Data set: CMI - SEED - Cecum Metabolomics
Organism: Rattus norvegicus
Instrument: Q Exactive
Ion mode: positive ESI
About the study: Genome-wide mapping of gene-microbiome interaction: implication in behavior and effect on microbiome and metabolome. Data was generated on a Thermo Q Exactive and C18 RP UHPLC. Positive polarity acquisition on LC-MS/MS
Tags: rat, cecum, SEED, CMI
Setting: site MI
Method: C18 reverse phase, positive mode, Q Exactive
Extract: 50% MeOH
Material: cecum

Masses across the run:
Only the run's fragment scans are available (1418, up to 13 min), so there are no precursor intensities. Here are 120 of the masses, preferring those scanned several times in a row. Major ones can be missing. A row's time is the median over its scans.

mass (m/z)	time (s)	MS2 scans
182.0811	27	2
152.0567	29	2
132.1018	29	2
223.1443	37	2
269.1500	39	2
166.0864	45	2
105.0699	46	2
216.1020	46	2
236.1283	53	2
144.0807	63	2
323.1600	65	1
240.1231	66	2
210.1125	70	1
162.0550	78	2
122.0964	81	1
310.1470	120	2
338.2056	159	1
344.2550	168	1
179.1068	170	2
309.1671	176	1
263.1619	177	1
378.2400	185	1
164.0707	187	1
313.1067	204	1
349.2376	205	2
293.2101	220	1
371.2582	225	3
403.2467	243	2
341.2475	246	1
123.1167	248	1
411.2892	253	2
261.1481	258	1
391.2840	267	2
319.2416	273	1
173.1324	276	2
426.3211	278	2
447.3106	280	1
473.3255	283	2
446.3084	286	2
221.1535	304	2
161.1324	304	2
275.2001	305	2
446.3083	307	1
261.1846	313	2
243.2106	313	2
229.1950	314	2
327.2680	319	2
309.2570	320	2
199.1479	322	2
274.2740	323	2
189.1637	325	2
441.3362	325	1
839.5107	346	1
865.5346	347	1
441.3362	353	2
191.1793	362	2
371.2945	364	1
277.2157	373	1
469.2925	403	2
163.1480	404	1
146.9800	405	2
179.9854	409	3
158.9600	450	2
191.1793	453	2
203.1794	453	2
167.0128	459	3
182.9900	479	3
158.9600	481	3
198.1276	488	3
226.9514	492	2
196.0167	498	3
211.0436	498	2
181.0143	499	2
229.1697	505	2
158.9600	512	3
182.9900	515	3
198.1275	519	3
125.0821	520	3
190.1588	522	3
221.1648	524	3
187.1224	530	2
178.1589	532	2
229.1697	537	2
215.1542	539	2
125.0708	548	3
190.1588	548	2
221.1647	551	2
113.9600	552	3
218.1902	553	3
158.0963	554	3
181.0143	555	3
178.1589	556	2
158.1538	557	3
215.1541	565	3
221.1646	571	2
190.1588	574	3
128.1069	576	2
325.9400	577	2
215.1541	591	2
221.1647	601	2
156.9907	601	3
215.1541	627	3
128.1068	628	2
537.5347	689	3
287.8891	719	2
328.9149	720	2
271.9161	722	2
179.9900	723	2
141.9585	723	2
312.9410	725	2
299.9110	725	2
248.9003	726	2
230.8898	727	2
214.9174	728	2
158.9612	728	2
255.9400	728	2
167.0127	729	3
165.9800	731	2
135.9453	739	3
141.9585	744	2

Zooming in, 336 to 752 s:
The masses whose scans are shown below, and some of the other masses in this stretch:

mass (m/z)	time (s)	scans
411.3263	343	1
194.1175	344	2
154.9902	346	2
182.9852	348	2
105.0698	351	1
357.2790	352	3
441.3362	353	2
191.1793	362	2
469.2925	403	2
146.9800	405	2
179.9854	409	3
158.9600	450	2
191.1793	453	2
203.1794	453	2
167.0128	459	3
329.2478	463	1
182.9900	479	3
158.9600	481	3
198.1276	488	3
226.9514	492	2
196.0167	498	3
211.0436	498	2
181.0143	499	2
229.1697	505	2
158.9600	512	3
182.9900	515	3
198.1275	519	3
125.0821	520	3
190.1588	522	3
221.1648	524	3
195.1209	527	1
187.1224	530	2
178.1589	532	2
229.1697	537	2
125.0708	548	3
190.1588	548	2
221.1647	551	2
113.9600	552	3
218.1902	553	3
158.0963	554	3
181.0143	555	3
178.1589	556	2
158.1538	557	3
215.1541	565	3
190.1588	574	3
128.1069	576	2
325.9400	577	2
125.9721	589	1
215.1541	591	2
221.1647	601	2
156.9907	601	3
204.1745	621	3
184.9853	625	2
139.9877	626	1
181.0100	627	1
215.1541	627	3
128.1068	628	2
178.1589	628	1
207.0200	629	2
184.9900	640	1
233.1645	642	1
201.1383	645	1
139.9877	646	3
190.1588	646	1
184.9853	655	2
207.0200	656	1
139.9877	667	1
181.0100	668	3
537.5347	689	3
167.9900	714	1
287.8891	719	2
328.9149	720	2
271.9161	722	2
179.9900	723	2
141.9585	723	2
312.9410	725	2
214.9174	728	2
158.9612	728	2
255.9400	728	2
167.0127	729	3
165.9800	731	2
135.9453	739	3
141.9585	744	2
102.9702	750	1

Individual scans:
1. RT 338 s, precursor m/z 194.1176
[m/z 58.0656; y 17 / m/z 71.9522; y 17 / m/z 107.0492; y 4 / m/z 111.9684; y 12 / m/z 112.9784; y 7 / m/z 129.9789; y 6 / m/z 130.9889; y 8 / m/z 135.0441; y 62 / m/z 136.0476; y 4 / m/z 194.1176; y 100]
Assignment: C11H16NO2+; most likely C11H16NO2 as [M]+. No structure assigned. Estimated probability 0.81.
Possible structures for C11H16NO2 [M]+ (probability):
  0.48 (4-carboxyphenyl)methyl-trimethylazanium, C[N+](C)(C)Cc1ccc(C(=O)O)cc1
  0.03 (3-carboxyphenyl)methyl-trimethylazanium, C[N+](C)(C)Cc1cccc(C(=O)O)c1
  0.49 other
Peaks:
  194.1176 precursor
  135.0441 C8H7O2+ loss of C3H9N
  107.0492 C7H7O+ loss of C4H9NO
  58.0656 C3H8N+

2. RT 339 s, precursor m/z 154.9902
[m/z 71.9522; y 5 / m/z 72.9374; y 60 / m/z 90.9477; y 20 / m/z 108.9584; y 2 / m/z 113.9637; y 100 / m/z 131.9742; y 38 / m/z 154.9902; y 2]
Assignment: Likely inorganic or metal-containing ion. Estimated probability 0.80.

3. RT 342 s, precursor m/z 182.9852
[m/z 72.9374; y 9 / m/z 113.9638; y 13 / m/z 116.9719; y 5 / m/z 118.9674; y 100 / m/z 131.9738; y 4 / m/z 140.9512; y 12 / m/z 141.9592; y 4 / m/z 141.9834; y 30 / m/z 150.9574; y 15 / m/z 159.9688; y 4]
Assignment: Likely inorganic or metal-containing ion. Estimated probability 0.80.

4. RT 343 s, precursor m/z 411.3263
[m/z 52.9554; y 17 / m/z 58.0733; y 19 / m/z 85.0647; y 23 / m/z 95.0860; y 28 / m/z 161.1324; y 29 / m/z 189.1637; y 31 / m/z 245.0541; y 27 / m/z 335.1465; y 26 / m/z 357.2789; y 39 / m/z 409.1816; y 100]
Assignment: Fragments with one fitting formula: 161.1324 C12H17+, 95.0860 C7H11+, 85.0647 C5H9O+.

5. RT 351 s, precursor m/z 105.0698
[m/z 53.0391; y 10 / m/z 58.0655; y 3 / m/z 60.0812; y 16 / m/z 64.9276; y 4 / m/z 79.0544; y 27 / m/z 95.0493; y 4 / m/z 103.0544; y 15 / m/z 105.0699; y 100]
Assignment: Ion formula C8H9+; adduct and structure open.

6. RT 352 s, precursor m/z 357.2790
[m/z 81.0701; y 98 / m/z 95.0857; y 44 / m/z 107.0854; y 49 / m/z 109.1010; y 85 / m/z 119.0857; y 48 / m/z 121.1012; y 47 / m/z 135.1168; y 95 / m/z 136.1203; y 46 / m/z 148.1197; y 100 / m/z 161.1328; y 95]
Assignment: Ion formula C24H37O2+; adduct and structure open. Estimated probability 0.98.
Peaks:
  161.1328 C12H17+
  135.1168 C10H15+
  121.1012 C9H13+
  119.0857 C9H11+
  109.1010 C8H13+
  107.0854 C8H11+
  95.0857 C7H11+
  81.0701 C6H9+

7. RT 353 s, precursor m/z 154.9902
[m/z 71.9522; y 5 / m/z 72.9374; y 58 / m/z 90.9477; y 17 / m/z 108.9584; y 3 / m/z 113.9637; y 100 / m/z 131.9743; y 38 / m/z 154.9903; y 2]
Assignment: Likely inorganic or metal-containing ion. Estimated probability 0.80.

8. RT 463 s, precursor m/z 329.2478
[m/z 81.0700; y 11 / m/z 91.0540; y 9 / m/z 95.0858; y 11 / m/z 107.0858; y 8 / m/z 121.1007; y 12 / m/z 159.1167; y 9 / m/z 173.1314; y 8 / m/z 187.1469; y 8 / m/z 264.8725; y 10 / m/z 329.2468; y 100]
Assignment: Ion formula probably C22H33O2+. Estimated probability 0.84.
Peaks:
  329.2468 precursor
  159.1167 C12H15+
  121.1007 C9H13+
  107.0858 C8H11+
  95.0858 C7H11+
  91.0540 C7H7+
  81.0700 C6H9+

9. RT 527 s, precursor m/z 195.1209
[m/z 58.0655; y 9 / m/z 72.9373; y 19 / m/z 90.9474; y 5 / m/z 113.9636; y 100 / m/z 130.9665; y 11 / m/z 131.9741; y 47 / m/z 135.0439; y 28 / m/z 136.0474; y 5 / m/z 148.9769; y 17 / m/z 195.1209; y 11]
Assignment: Ion formula C11H16NO2+; adduct and structure open. The selected precursor is its M+1 isotope peak.

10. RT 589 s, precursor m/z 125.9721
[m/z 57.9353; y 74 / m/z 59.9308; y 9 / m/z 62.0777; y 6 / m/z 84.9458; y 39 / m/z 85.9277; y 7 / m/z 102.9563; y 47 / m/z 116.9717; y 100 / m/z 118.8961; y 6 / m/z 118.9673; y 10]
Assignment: Likely inorganic or metal-containing ion. Estimated probability 0.80.

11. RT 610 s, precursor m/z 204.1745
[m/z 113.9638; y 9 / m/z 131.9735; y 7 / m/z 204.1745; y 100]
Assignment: Ion formula C14H22N+; adduct and structure open. A better scan would help confirm this.

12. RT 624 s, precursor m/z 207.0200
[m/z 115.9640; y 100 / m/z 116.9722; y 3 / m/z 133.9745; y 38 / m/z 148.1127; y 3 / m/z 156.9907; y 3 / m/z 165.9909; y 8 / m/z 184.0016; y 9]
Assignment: Likely inorganic or metal-containing ion. A better scan would help confirm this. Estimated probability 0.78.

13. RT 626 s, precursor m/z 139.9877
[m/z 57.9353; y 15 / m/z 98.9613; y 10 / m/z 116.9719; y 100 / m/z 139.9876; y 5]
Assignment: Likely inorganic or metal-containing ion. Estimated probability 0.80.

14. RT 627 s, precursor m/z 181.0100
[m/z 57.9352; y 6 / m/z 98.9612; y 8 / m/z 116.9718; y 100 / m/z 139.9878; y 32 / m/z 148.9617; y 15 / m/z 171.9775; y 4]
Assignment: Likely inorganic or metal-containing ion. Estimated probability 0.80.

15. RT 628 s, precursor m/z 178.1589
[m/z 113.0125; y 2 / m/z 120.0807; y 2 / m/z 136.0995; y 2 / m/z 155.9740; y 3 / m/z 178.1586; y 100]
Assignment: C12H20N+; most likely C12H19N as [M+H]+. No structure assigned.

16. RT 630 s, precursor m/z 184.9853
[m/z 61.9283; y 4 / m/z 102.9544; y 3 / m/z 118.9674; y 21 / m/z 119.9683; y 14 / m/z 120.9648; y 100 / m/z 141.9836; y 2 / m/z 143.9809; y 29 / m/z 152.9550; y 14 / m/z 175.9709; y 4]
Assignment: Likely inorganic or metal-containing ion. Estimated probability 0.80.

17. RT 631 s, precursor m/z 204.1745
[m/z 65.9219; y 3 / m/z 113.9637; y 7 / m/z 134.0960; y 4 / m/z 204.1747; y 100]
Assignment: Ion formula probably C14H22N+.

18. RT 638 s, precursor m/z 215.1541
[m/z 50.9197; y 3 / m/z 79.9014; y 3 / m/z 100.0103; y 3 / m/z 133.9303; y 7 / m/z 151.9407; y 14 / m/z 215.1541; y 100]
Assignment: Ion formula probably C14H19N2+. This ion alone may not settle the call.

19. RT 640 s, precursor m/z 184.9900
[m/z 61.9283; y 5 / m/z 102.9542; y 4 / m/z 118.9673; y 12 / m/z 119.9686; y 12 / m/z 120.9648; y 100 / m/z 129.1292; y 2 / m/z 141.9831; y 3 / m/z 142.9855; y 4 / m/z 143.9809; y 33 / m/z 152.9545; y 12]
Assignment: Likely inorganic or metal-containing ion. Estimated probability 0.80.

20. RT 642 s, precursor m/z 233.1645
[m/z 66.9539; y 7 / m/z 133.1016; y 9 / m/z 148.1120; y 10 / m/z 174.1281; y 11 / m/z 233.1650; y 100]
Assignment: C14H21N2O+; most likely C14H20N2O as [M+H]+. No structure assigned. Estimated probability 0.88.
Peaks:
  233.1650 precursor
  174.1281 C12H16N+ loss of C2H5NO
  148.1120 C10H14N+ loss of C4H7NO
  133.1016 C10H13+

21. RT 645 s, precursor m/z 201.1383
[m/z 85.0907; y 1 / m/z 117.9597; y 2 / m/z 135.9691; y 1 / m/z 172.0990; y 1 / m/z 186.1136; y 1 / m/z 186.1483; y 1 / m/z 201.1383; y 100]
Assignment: Ion formula probably C13H17N2+. A better scan would help confirm this.

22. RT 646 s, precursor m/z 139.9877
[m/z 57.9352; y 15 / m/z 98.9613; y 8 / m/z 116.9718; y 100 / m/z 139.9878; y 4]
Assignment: Likely inorganic or metal-containing ion. Estimated probability 0.80.

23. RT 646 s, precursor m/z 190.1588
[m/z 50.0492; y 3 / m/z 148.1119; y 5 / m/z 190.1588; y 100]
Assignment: Ion formula C13H20N+; adduct and structure open. A better scan would help confirm this. Estimated probability 0.98.
Possible structures for C13H19N [M+H]+ (probability):
  0.04 3,3-dimethyl-6-propan-2-yl-1,2-dihydroindole, CC(C)c1ccc2c(c1)NCC2(C)C
  0.04 2-methyl-8-propan-2-yl-1,2,3,4-tetrahydroquinoline, CC1CCc2cccc(C(C)C)c2N1
  0.03 3,3-dimethyl-7-propan-2-yl-1,2-dihydroindole, CC(C)c1cccc2c1NCC2(C)C
  0.89 other
Peaks:
  190.1588 precursor
  148.1119 C10H14N+ loss of C3H6

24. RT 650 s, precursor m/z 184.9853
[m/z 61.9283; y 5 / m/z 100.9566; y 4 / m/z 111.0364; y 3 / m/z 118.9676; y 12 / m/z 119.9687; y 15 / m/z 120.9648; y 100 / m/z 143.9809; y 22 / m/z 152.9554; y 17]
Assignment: Likely inorganic or metal-containing ion. Estimated probability 0.80.

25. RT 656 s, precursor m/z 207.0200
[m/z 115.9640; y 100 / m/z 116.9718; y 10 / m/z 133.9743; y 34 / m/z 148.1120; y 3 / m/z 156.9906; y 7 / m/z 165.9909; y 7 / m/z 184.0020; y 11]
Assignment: Likely inorganic or metal-containing ion. A better scan would help confirm this. Estimated probability 0.78.

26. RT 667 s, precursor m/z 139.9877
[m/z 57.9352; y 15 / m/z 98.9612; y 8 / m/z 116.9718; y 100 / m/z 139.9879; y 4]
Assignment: Likely inorganic or metal-containing ion. Estimated probability 0.80.

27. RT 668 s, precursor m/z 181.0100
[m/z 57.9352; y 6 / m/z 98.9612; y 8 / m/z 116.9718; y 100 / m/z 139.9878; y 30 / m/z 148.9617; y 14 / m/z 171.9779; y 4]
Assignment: Likely inorganic or metal-containing ion. Estimated probability 0.80.

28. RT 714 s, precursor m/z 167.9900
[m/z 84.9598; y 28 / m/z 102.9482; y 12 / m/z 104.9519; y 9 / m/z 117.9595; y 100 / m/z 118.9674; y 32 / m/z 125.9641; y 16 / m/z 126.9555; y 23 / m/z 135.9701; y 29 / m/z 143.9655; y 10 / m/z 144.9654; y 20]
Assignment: Likely inorganic or metal-containing ion. Estimated probability 0.80.

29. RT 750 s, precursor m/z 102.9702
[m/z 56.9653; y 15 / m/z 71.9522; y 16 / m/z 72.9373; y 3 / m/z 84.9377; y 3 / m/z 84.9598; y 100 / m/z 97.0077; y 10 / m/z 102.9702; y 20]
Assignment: Likely inorganic or metal-containing ion. Estimated probability 0.80.

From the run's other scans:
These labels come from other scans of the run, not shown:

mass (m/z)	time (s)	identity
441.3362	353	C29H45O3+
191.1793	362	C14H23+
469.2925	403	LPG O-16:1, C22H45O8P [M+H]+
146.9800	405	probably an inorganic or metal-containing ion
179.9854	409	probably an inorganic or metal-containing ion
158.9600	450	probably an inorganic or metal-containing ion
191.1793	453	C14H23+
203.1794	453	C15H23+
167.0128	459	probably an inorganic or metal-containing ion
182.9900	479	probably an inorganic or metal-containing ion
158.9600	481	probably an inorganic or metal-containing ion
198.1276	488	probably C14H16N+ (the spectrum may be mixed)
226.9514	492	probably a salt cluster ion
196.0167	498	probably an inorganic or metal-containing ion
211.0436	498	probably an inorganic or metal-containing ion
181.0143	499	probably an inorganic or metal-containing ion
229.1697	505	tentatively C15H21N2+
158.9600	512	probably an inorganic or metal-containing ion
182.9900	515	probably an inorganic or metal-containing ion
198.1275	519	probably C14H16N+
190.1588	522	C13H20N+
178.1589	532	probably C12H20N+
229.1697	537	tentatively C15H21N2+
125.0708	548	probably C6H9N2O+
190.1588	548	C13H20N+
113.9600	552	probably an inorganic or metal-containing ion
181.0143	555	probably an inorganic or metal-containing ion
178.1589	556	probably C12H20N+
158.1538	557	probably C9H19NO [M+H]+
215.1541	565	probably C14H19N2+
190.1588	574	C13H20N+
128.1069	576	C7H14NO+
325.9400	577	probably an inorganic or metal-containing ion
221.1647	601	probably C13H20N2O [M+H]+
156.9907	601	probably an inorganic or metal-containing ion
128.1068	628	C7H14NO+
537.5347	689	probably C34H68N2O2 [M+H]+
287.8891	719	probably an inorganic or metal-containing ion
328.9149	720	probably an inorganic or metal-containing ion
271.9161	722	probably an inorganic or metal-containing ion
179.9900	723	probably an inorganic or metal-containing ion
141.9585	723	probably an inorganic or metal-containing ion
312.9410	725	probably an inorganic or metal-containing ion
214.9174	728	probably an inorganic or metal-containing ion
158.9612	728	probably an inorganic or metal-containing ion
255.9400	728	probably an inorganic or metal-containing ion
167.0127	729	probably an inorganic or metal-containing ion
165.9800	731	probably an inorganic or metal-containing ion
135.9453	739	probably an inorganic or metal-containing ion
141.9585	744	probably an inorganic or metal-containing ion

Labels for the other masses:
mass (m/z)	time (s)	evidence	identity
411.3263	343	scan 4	not assigned
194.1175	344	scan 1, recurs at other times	probably C11H16NO2 [M]+ (perhaps background, or a peak's tail)
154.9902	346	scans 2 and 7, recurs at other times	probably an inorganic or metal-containing ion (perhaps background, or a peak's tail)
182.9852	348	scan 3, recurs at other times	probably an inorganic or metal-containing ion (perhaps background, or a peak's tail)
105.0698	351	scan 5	probably C8H9+
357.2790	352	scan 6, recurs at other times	C24H37O2+ (perhaps background, or a peak's tail)
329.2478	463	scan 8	tentatively C22H33O2+
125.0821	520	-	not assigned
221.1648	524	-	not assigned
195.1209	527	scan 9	perhaps an isotope peak of C11H16NO2+
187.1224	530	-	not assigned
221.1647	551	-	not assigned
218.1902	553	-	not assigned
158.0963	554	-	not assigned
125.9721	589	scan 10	probably an inorganic or metal-containing ion
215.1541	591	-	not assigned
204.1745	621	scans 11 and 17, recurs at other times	probably C14H22N+ (perhaps background, or a peak's tail)
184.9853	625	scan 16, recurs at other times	probably an inorganic or metal-containing ion (perhaps background, or a peak's tail)
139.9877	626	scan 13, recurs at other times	probably an inorganic or metal-containing ion (perhaps background, or a peak's tail)
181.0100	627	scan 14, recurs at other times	probably an inorganic or metal-containing ion (perhaps background, or a peak's tail)
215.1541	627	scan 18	tentatively C14H19N2+
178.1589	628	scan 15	probably C12H19N [M+H]+
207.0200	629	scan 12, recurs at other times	probably an inorganic or metal-containing ion (perhaps background, or a peak's tail)
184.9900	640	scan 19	probably an inorganic or metal-containing ion
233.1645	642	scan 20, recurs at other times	probably C14H20N2O [M+H]+ (perhaps background, or a peak's tail)
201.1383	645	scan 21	tentatively C13H17N2+
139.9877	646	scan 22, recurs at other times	probably an inorganic or metal-containing ion (perhaps background, or a peak's tail)
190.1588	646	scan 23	probably C13H20N+
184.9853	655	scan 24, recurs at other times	probably an inorganic or metal-containing ion (perhaps background, or a peak's tail)
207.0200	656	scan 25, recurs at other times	probably an inorganic or metal-containing ion (perhaps background, or a peak's tail)
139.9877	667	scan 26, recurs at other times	probably an inorganic or metal-containing ion (perhaps background, or a peak's tail)
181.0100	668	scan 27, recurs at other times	probably an inorganic or metal-containing ion (perhaps background, or a peak's tail)
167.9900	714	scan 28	probably an inorganic or metal-containing ion
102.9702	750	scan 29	probably an inorganic or metal-containing ion